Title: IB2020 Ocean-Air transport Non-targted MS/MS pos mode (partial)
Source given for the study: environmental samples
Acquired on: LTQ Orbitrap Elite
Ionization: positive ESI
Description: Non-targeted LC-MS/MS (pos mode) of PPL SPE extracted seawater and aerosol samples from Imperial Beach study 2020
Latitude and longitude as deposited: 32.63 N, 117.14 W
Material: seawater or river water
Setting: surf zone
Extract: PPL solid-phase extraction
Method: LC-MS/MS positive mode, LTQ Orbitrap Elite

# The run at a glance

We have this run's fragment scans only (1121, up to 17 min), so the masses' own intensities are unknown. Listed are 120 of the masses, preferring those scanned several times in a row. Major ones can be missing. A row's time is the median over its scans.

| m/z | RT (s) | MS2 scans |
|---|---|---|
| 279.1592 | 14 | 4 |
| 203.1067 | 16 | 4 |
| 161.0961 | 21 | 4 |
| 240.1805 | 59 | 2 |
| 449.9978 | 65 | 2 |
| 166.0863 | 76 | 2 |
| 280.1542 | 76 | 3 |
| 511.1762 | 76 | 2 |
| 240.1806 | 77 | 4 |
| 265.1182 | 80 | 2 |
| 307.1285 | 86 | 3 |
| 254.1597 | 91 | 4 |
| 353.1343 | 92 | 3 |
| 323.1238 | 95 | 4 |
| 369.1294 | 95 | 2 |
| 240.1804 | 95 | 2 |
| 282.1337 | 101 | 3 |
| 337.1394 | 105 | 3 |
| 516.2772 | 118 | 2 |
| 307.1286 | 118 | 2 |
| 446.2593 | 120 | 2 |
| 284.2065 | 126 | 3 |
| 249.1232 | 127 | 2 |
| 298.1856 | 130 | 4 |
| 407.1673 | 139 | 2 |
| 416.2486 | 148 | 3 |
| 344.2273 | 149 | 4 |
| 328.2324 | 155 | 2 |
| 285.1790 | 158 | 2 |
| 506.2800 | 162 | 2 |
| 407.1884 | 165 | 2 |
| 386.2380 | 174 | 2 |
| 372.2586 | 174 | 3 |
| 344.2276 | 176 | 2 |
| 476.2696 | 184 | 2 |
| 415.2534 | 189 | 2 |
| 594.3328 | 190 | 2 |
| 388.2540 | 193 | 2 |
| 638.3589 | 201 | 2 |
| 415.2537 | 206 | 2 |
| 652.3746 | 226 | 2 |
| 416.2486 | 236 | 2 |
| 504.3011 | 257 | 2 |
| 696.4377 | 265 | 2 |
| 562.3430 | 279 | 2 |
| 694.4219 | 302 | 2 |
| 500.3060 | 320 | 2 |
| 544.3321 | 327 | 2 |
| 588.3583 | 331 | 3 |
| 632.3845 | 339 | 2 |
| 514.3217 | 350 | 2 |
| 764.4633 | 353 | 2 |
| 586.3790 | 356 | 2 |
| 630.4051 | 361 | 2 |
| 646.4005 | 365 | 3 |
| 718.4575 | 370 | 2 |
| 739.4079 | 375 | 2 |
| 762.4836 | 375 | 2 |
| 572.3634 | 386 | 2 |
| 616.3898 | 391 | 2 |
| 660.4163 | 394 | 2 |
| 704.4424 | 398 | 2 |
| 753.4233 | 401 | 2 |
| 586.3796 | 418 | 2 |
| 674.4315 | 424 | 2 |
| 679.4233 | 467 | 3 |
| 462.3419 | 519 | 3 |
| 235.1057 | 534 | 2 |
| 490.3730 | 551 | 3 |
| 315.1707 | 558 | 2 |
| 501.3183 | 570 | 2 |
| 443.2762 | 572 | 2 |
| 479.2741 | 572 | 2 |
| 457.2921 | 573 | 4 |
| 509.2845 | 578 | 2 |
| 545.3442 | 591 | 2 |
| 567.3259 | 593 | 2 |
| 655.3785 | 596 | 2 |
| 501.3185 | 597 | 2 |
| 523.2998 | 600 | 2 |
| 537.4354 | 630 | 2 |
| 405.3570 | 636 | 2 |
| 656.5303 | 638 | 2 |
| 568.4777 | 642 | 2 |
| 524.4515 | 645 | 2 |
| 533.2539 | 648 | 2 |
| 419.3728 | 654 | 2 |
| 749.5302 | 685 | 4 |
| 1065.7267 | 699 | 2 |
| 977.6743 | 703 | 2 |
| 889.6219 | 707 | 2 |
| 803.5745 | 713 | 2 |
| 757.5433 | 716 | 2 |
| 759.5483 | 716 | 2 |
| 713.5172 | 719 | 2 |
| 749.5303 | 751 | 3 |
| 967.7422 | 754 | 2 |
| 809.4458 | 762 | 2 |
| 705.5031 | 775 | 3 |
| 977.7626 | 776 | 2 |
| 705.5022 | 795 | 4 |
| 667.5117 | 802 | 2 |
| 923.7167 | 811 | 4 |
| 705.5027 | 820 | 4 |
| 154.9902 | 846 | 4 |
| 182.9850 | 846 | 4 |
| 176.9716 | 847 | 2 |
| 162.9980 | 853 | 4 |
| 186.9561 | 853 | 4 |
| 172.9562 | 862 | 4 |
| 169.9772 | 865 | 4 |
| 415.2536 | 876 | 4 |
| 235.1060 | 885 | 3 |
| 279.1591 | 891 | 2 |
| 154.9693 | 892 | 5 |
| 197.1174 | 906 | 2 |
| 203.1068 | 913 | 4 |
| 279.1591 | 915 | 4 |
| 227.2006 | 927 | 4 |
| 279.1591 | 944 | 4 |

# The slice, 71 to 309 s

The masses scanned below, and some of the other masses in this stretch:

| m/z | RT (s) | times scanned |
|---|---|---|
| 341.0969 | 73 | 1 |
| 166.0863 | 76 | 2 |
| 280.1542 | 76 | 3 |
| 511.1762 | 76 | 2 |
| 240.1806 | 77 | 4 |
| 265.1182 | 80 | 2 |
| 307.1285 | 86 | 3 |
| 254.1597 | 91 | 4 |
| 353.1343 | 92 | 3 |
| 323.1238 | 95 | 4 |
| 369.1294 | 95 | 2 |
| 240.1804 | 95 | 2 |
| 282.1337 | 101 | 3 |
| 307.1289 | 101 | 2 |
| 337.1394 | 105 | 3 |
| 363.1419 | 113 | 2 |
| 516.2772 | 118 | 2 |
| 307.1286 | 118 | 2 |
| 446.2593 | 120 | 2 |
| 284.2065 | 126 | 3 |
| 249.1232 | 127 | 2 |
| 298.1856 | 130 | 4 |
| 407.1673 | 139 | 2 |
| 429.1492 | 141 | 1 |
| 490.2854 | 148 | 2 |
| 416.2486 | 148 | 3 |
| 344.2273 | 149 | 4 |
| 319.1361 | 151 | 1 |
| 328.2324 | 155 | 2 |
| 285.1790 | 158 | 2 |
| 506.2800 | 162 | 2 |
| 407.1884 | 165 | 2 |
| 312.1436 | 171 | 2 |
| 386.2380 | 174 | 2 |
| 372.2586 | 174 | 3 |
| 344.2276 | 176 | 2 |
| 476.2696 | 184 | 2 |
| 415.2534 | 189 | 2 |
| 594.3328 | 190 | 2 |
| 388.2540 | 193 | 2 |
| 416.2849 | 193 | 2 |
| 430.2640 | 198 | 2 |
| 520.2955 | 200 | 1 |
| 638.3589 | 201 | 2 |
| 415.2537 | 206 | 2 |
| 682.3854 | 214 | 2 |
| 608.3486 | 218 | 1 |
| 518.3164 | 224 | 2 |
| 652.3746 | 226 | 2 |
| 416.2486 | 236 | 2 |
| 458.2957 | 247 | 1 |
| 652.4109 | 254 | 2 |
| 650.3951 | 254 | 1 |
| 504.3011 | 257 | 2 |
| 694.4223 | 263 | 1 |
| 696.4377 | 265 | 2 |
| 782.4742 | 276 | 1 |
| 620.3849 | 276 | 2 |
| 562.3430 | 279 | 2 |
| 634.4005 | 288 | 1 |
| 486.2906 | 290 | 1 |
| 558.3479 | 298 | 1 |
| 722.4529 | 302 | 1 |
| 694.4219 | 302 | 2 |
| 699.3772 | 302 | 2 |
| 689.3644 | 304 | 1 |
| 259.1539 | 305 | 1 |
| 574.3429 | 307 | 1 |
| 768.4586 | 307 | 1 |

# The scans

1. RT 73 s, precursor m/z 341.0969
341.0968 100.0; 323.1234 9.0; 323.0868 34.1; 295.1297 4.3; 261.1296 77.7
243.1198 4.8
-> C10H23NaO9P+; most likely C10H23O9P as [M+Na]+. No structure assigned. Estimated probability 0.91. Class: Organic phosphoric acids and derivatives. This ion alone may not settle the call.
Peak assignments:
- 243.1198: C10H20NaO5+
- 261.1296: C10H22NaO6+
- 341.0968: C10H23NaO9P+ (precursor)

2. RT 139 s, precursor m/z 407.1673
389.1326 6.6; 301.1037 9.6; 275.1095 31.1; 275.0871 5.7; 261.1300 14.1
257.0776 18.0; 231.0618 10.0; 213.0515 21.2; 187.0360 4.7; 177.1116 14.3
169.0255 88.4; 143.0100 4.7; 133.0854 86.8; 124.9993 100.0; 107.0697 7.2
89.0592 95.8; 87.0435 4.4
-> C14H32O11P+; most likely C14H31O11P as [M+H]+. No structure assigned. Estimated probability 0.96.
Peak assignments:
- 87.0435: C4H7O2+
- 89.0592: C4H9O2+
- 107.0697: C4H11O3+
- 124.9993: C2H6O4P+
- 143.0100: C2H8O5P+
- 169.0255: C4H10O5P+
- 177.1116: C8H17O4+
- 187.0360: C4H12O6P+
- 213.0515: C6H14O6P+
- 231.0618: C6H16O7P+
- 257.0776: C8H18O7P+
- 275.0871: C8H20O8P+
- 301.1037: C10H22O8P+
Chance of each structure for C14H31O11P [M+H]+:
- O=P(O)(O)OCCOCCOCCOCCOCCOCCOCCO (in silico): 0.20
- none of these: 0.80

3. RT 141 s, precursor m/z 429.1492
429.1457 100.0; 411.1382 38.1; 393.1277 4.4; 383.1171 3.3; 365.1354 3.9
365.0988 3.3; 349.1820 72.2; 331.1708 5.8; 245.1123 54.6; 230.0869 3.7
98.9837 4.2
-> Appears at about the same time as scan 2, and together they fit one molecule, C14H31O11P, as [M+H]+ there and [M+Na]+ here. That would make the ion C14H31NaO11P+.
Peak assignments:
- 331.1708: C14H28NaO7+
- 349.1820: C14H30NaO8+
- 411.1382: C14H29NaO10P+
- 429.1457: C14H31NaO11P+ (precursor)

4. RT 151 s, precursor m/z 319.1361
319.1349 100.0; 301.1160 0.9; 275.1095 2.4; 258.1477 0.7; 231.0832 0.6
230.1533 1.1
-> The ion is C12H24NaO8+. Estimated probability 0.91.
Peak assignments:
- 231.0832: C8H16NaO6+
- 275.1095: C10H20NaO7+
- 319.1349: C12H24NaO8+ (precursor)

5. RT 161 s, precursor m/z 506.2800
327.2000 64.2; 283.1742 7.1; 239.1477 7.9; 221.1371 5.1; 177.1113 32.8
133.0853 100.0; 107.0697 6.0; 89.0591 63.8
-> C20H44NO13+; most likely C20H40O13 as [M+NH4]+. No structure assigned. Estimated probability 0.96. Class: Organooxygen compounds.
Peak assignments:
- 89.0591: C4H9O2+
- 107.0697: C4H11O3+
- 177.1113: C8H17O4+
- 221.1371: C10H21O5+
- 239.1477: C10H23O6+
- 283.1742: C12H27O7+
- 327.2000: C14H31O8+
Chance of each structure for C20H40O13 [M+NH4]+:
- OCCOCCOCCOCCOCCOCCOCCOC1OC(CO)C(O)C(O)C1O (in silico): 0.20
- none of these: 0.80

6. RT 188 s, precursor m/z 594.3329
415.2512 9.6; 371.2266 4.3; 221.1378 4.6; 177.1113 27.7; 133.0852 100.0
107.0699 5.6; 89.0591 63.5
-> C24H52NO15+; most likely C24H48O15 as [M+NH4]+. No structure assigned. Estimated probability 0.98. Class: Organooxygen compounds.
Peak assignments:
- 89.0591: C4H9O2+
- 107.0699: C4H11O3+
- 177.1113: C8H17O4+
- 221.1378: C10H21O5+
- 371.2266: C16H35O9+
- 415.2512: C18H39O10+
Chance of each structure for C24H48O15 [M+NH4]+:
- OCCOCCOCCOCCOCCOCCOCCOCCOCCOC1OC(CO)C(O)C(O)C1O (in silico): 0.21
- none of these: 0.79

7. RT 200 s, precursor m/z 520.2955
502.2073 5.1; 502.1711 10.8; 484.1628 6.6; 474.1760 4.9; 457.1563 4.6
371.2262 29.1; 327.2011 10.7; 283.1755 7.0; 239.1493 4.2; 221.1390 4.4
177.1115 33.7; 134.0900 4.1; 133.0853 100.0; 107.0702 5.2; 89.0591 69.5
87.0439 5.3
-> C21H46NO13+; most likely C21H42O13 as [M+NH4]+. No structure assigned. Estimated probability 0.90.
Peak assignments:
- 87.0439: C4H7O2+
- 89.0591: C4H9O2+
- 107.0702: C4H11O3+
- 177.1115: C8H17O4+
- 371.2262: C16H35O9+
Chance of each structure for C21H42O13 [M+NH4]+:
- OCCOCCOCCOCCOCCOCCOCCOCCOC1OCC(O)C(O)C1O (in silico): 0.10
- OCCOCCOCCOCCOCCOCCOCCOCCOC1OC(CO)C(O)C1O (in silico): 0.05
- none of these: 0.85

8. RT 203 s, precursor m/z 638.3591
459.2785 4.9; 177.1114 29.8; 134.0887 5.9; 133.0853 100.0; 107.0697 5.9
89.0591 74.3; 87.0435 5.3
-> C26H56NO16+; most likely C26H52O16 as [M+NH4]+. No structure assigned. Estimated probability 0.97. Class: Organooxygen compounds.
Peak assignments:
- 87.0435: C4H7O2+
- 89.0591: C4H9O2+
- 107.0697: C4H11O3+
- 177.1114: C8H17O4+
- 459.2785: C20H43O11+
Chance of each structure for C26H52O16 [M+NH4]+:
- OCCOCCOCCOCCOCCOCCOCCOCCOCCOCCOC1OC(CO)C(O)C(O)C1O (in silico): 0.18
- OCCOCCOCCOCCOCCOCCOCCOCCOCCOCCOCC1OC(O)C(O)C(O)C1O: 0.04
- none of these: 0.78

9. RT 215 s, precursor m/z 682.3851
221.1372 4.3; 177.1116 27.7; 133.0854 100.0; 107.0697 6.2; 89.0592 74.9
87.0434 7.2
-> C28H60NO17+; most likely C28H56O17 as [M+NH4]+. No structure assigned. Estimated probability 0.94. Class: Organooxygen compounds.
Peak assignments:
- 87.0434: C4H7O2+
- 89.0592: C4H9O2+
- 107.0697: C4H11O3+
- 177.1116: C8H17O4+
- 221.1372: C10H21O5+
Chance of each structure for C28H56O17 [M+NH4]+:
- OCCOCCOCCOCCOCCOCCOCCOCCOCCOCCOCCOC1OC(CO)C(O)C(O)C1O (in silico): 0.16
- none of these: 0.84

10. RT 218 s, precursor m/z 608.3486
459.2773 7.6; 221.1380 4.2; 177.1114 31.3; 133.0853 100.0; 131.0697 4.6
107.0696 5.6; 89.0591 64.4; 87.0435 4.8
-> C25H54NO15+; most likely C25H50O15 as [M+NH4]+. No structure assigned. Estimated probability 0.93. Class: Organooxygen compounds.
Peak assignments:
- 87.0435: C4H7O2+
- 89.0591: C4H9O2+
- 107.0696: C4H11O3+
- 131.0697: C6H11O3+
- 177.1114: C8H17O4+
- 221.1380: C10H21O5+
- 459.2773: C20H43O11+
Chance of each structure for C25H50O15 [M+NH4]+:
- OCCOCCOCCOCCOCCOCCOCCOCCOCCOCCOC1OCC(O)C(O)C1O (in silico): 0.13
- OCCOCCOCCOCCOCCOCCOCCOCCOCCOCCOC1OC(CO)C(O)C1O (in silico): 0.06
- O=C(O)OCCOCCOCCOCCOCCOCCOCCOCCOCCOCCOCCOCCO: 0.04
- none of these: 0.77

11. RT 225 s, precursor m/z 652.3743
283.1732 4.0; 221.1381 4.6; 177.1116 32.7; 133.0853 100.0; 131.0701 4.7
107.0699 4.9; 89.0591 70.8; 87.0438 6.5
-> C27H58NO16+; most likely C27H54O16 as [M+NH4]+. No structure assigned. Estimated probability 0.94. Class: Organooxygen compounds.
Peak assignments:
- 87.0438: C4H7O2+
- 89.0591: C4H9O2+
- 107.0699: C4H11O3+
- 131.0701: C6H11O3+
- 177.1116: C8H17O4+
- 221.1381: C10H21O5+
- 283.1732: C12H27O7+
Chance of each structure for C27H54O16 [M+NH4]+:
- OCCOCCOCCOCCOCCOCCOCCOCCOCCOCCOCCOC1OCC(O)C(O)C1O (in silico): 0.13
- OCCOCCOCCOCCOCCOCCOCCOCCOCCOCCOCCOC1OC(CO)C(O)C1O (in silico): 0.03
- COC(=O)C(O)C(O)COCCOCCOCCOCCOCCOCCOCCOCCOCCOCCOCCO (in silico): 0.03
- none of these: 0.81

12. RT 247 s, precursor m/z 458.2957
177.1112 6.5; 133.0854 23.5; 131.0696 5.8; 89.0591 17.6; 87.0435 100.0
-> C20H44NO10+; most likely C20H40O10 as [M+NH4]+. No structure assigned. Estimated probability 0.97.
Peak assignments:
- 87.0435: C4H7O2+
- 89.0591: C4H9O2+
- 131.0696: C6H11O3+
- 177.1112: C8H17O4+
Chance of each structure:
- CCOCCOCCOCCOCCOCCOCCOCCOCCOC(C)=O as [M+NH4]+: 0.10
- NCCOCCOCCOCCOCCOCCOCCOCCOCCOCCO as [M+H]+: 0.04
- none of these: 0.86

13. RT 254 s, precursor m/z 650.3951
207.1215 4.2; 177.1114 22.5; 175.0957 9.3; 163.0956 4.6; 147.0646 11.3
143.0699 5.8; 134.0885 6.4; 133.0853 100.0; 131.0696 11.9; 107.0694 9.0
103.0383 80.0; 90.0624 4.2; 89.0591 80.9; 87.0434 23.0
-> C28H60NO15+; most likely C28H56O15 as [M+NH4]+. No structure assigned. Estimated probability 0.98.
Peak assignments:
- 87.0434: C4H7O2+
- 89.0591: C4H9O2+
- 103.0383: C4H7O3+
- 107.0694: C4H11O3+
- 131.0696: C6H11O3+
- 143.0699: C7H11O3+
- 147.0646: C6H11O4+
- 163.0956: C7H15O4+
- 175.0957: C8H15O4+
- 177.1114: C8H17O4+
- 207.1215: C9H19O5+
Chance of each structure for C28H56O15 [M+NH4]+:
- CCOC(=O)COCCOCCOCCOCCOCCOCCOCCOCCOCCOCCOCCOCCO (in silico): 0.06
- COC(=O)CCOCCOCCOCCOCCOCCOCCOCCOCCOCCOCCOCCOCCO: 0.04
- none of these: 0.90

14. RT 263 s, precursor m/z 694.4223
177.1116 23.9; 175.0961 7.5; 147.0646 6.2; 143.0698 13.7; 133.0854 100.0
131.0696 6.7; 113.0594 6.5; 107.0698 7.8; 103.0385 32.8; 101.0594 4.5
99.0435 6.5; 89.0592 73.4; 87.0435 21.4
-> C30H64NO16+; most likely C30H60O16 as [M+NH4]+. No structure assigned. Estimated probability 0.93. Class: Carboxylic acids and derivatives.
Peak assignments:
- 87.0435: C4H7O2+
- 89.0592: C4H9O2+
- 99.0435: C5H7O2+
- 101.0594: C5H9O2+
- 103.0385: C4H7O3+
- 107.0698: C4H11O3+
- 113.0594: C6H9O2+
- 131.0696: C6H11O3+
- 143.0698: C7H11O3+
- 147.0646: C6H11O4+
- 175.0961: C8H15O4+
- 177.1116: C8H17O4+
Chance of each structure for C30H60O16 [M+NH4]+:
- CCOC(=O)COCCOCCOCCOCCOCCOCCOCCOCCOCCOCCOCCOCCOCCO (in silico): 0.11
- COCCOCCOCCOCCOCCOCCOCCOCCOCCOCCOCCOCCOCCOCC(=O)OC: 0.04
- none of these: 0.85

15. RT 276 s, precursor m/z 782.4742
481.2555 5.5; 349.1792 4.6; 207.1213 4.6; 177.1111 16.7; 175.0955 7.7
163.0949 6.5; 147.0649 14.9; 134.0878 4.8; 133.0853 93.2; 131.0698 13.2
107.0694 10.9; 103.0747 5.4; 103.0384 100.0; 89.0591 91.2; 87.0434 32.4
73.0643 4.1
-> C34H72NO18+; most likely C34H68O18 as [M+NH4]+. No structure assigned. Estimated probability 0.94.
Peak assignments:
- 73.0643: C4H9O+
- 87.0434: C4H7O2+
- 89.0591: C4H9O2+
- 103.0384: C4H7O3+
- 103.0747: C5H11O2+
- 107.0694: C4H11O3+
- 131.0698: C6H11O3+
- 147.0649: C6H11O4+
- 163.0949: C7H15O4+
- 175.0955: C8H15O4+
- 177.1111: C8H17O4+
- 207.1213: C9H19O5+
- 349.1792: C23H25O3+

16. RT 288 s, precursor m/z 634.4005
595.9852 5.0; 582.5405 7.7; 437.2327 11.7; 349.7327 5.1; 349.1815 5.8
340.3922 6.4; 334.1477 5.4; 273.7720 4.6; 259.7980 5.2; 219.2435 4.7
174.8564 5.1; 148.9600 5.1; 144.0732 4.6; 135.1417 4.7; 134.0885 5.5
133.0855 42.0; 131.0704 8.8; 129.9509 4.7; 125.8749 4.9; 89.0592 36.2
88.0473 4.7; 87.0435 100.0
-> Best ion formula, uncertain: C28H60NO14+. This ion alone may not settle the call. Estimated probability 0.51.
Peak assignments:
- 87.0435: C4H7O2+
- 89.0592: C4H9O2+
- 131.0704: C6H11O3+
- 334.1477: C14H24NO8+
- 340.3922: C23H50N+

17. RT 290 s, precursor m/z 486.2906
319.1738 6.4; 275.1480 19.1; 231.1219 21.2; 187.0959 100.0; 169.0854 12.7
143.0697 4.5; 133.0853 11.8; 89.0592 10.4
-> C21H44NO11+; most likely C21H40O11 as [M+NH4]+. No structure assigned. Estimated probability 0.95.
Peak assignments:
- 89.0592: C4H9O2+
- 143.0697: C7H11O3+
- 169.0854: C9H13O3+
- 187.0959: C9H15O4+
- 231.1219: C11H19O5+
Chance of each structure for C21H40O11 [M+NH4]+:
- O=C(O)CCCCCC(=O)OCCOCCOCCOCCOCCOCCOCCO (in silico): 0.16
- none of these: 0.84

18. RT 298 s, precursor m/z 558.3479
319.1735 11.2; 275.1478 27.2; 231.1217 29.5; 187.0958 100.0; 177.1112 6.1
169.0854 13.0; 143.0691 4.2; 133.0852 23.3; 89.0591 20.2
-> C25H52NO12+; most likely C25H48O12 as [M+NH4]+. No structure assigned. Estimated probability 0.80.
Peak assignments:
- 89.0591: C4H9O2+
- 143.0691: C7H11O3+
- 169.0854: C9H13O3+
- 177.1112: C8H17O4+
- 187.0958: C9H15O4+
- 231.1217: C11H19O5+
- 275.1478: C13H23O6+

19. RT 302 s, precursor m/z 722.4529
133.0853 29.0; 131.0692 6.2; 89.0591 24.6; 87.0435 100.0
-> C32H68NO16+; most likely C32H64O16 as [M+NH4]+. No structure assigned. Estimated probability 0.88.
Peak assignments:
- 87.0435: C4H7O2+
- 89.0591: C4H9O2+
- 131.0692: C6H11O3+

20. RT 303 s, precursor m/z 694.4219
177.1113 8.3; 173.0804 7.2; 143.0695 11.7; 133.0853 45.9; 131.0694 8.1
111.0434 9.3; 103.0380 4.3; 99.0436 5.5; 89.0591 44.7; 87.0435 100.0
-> C30H64NO16+; most likely C30H60O16 as [M+NH4]+. No structure assigned. Estimated probability 0.96. Class: Organooxygen compounds.
Peak assignments:
- 87.0435: C4H7O2+
- 89.0591: C4H9O2+
- 99.0436: C5H7O2+
- 103.0380: C4H7O3+
- 111.0434: C6H7O2+
- 131.0694: C6H11O3+
- 143.0695: C7H11O3+
- 173.0804: C8H13O4+
- 177.1113: C8H17O4+
Chance of each structure for C30H60O16 [M+NH4]+:
- CC(=O)OCCOCCOCCOCCOCCOCCOCCOCCOCCOCCOCCOCCOCCOCCO (in silico): 0.18
- none of these: 0.82

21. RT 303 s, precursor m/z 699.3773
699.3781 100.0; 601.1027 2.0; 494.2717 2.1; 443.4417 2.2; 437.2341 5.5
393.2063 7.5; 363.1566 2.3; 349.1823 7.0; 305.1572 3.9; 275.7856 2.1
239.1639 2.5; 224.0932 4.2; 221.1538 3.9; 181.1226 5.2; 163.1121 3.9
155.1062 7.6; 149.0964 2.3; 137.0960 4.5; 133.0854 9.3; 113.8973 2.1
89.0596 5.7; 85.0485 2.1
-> Appears at about the same time as scan 20, and together they fit one molecule, C30H60O16, as [M+NH4]+ there and [M+Na]+ here. The ion is then C30H60NaO16+.

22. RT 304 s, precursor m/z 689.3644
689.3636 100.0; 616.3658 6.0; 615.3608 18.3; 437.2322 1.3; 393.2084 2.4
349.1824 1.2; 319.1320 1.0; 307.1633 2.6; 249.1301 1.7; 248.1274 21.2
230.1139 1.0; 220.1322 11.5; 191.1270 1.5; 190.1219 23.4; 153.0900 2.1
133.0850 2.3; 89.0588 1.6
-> Losses from the precursor: C2H2O3 to 615.3608. Low-mass fragments fit 89.0588 C4H9O2+.

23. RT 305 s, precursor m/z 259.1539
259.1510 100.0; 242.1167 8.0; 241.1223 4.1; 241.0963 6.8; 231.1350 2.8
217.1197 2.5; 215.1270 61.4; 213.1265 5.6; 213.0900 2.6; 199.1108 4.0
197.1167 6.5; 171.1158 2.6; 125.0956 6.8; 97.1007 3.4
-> Formula candidates: C13H23O5+, score 0.56. The first would be C13H22O5 as [M+H]+. Under C13H23O5+: assigned ions: 215.1270 C11H19O4+, 197.1167 C11H17O3+, 125.0956 C8H13O+, 97.1007 C7H13+.

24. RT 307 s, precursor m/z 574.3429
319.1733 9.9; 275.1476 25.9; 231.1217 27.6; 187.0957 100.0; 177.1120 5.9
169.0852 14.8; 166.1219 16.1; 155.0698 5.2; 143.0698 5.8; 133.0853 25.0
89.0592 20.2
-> C25H52NO13+; most likely C25H48O13 as [M+NH4]+. No structure assigned. Estimated probability 0.96.
Peak assignments:
- 89.0592: C4H9O2+
- 143.0698: C7H11O3+
- 155.0698: C8H11O3+
- 166.1219: C10H16NO+
- 169.0852: C9H13O3+
- 177.1120: C8H17O4+
- 187.0957: C9H15O4+
- 231.1217: C11H19O5+
- 275.1476: C13H23O6+
Chance of each structure for C25H48O13 [M+NH4]+:
- O=C(CCCCCC(=O)OCCOCCOCCOCCOCCO)OCCOCCOCCOCCO (in silico): 0.12
- O=C(O)CCCCCC(=O)OCCOCCOCCOCCOCCOCCOCCOCCOCCO (in silico): 0.05
- none of these: 0.83

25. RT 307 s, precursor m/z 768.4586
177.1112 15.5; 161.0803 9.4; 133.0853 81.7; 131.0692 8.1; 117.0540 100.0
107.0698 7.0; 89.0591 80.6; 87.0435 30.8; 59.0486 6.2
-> [M+NH4]+ of C33H66O18; best candidate, uncertain: COC(=O)COCCOCCOCCOCCOCCOCCOCCOCCOCCOCCOCCOCCOCCOCCOCCO. Estimated probability 0.51. Class: Carboxylic acids and derivatives.
Peak assignments:
- 59.0486: C3H7O+
- 87.0435: C4H7O2+
- 89.0591: C4H9O2+
- 107.0698: C4H11O3+
- 117.0540: C5H9O3+
- 131.0692: C6H11O3+
- 161.0803: C7H13O4+
- 177.1112: C8H17O4+
Chance of each structure for C33H66O18 [M+NH4]+:
- COC(=O)COCCOCCOCCOCCOCCOCCOCCOCCOCCOCCOCCOCCOCCOCCOCCO: 0.51
- O=C(O)CCOCCOCCOCCOCCOCCOCCOCCOCCOCCOCCOCCOCCOCCOCCOCCO: 0.09
- none of these: 0.40

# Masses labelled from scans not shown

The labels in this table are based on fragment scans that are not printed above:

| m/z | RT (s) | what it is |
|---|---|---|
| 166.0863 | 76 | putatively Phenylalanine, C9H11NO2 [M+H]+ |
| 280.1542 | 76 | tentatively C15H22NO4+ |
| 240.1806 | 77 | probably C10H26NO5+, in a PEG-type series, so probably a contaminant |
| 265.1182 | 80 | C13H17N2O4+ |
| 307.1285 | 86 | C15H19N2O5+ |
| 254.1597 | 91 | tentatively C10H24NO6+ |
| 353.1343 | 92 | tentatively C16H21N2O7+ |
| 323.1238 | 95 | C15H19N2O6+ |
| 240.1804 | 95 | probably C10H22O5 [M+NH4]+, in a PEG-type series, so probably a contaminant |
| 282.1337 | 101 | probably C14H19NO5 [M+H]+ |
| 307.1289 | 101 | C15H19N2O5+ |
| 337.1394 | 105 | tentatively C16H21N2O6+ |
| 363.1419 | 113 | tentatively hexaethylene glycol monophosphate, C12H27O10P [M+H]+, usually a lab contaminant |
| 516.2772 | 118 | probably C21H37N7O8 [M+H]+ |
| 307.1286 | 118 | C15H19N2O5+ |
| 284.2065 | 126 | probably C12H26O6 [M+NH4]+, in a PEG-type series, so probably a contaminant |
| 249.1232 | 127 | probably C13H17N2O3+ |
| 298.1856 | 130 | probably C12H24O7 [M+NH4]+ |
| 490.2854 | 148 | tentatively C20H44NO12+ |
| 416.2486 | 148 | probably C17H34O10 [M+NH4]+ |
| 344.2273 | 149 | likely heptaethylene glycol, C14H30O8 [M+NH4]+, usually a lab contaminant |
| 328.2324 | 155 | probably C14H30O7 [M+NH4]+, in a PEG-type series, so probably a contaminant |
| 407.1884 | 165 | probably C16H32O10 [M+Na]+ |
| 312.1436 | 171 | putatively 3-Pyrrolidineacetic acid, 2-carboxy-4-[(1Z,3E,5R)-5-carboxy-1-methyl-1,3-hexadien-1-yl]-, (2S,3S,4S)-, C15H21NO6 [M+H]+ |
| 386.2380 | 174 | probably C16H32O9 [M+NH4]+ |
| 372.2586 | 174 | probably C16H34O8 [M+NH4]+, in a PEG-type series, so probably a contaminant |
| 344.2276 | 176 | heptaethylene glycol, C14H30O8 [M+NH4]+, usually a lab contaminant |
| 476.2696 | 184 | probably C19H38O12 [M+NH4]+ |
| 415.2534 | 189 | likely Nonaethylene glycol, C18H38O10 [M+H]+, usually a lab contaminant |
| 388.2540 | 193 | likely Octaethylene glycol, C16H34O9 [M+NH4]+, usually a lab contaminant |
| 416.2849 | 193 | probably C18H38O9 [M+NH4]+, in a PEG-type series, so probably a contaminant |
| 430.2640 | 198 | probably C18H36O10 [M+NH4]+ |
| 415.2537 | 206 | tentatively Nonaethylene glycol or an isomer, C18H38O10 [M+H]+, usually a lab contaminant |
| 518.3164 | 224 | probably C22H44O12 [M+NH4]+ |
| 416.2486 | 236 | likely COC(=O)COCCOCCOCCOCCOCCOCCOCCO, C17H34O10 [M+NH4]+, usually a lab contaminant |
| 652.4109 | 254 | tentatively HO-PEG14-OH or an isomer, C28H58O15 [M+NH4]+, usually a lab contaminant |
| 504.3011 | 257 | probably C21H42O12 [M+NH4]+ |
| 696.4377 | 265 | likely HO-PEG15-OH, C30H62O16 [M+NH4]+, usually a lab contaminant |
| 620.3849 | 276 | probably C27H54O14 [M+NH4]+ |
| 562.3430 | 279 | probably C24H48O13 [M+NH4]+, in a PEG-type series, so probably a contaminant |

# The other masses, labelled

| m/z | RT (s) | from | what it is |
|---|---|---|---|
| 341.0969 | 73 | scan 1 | probably C10H23O9P [M+Na]+ |
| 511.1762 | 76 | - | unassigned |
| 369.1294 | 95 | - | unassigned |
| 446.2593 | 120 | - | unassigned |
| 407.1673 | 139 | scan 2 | probably C14H31O11P [M+H]+ |
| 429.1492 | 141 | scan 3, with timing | probably [M+Na]+ of the molecule that gives 407.1673 (C14H31O11P) |
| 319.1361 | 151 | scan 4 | C12H24NaO8+ |
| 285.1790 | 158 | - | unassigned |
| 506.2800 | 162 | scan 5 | probably C20H40O13 [M+NH4]+ |
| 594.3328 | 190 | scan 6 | probably C24H48O15 [M+NH4]+ |
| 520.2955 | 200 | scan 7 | probably C21H42O13 [M+NH4]+ |
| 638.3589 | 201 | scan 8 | probably C26H52O16 [M+NH4]+ |
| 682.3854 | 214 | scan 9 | probably C28H56O17 [M+NH4]+ |
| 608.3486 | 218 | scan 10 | probably C25H50O15 [M+NH4]+ |
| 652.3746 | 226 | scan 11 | probably C27H54O16 [M+NH4]+ |
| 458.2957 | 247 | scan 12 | probably C20H40O10 [M+NH4]+ |
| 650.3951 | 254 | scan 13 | probably C28H56O15 [M+NH4]+, in a PEG-type series, so probably a contaminant |
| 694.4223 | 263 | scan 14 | probably C30H60O16 [M+NH4]+, in a PEG-type series, so probably a contaminant |
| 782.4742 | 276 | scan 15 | probably C34H68O18 [M+NH4]+ |
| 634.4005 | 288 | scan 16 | tentatively C28H60NO14+ |
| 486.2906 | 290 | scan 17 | probably C21H40O11 [M+NH4]+ |
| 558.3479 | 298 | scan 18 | probably C25H48O12 [M+NH4]+ |
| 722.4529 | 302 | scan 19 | probably C32H64O16 [M+NH4]+ |
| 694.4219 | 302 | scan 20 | probably C30H60O16 [M+NH4]+, in a PEG-type series, so probably a contaminant |
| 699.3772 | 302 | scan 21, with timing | probably [M+Na]+ of the molecule that gives 694.4219 (C30H60O16), in a PEG-type series, so probably a contaminant |
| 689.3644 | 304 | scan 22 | unassigned |
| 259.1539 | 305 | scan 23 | unassigned |
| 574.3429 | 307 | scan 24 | probably C25H48O13 [M+NH4]+ |
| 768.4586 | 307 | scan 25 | tentatively COC(=O)COCCOCCOCCOCCOCCOCCOCCOCCOCCOCCOCCOCCOCCOCCOCCO, C33H66O18 [M+NH4]+, usually a lab contaminant |

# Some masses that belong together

- At 139 s, 2 masses probably come from one molecule, C14H31O11P: 407.1673 [M+H]+ and 429.1492 [M+Na]+.
- At 302 s, 2 masses probably come from one molecule, C30H60O16, in a PEG-type series, so probably a contaminant: 694.4219 [M+NH4]+ and 699.3772 [M+Na]+.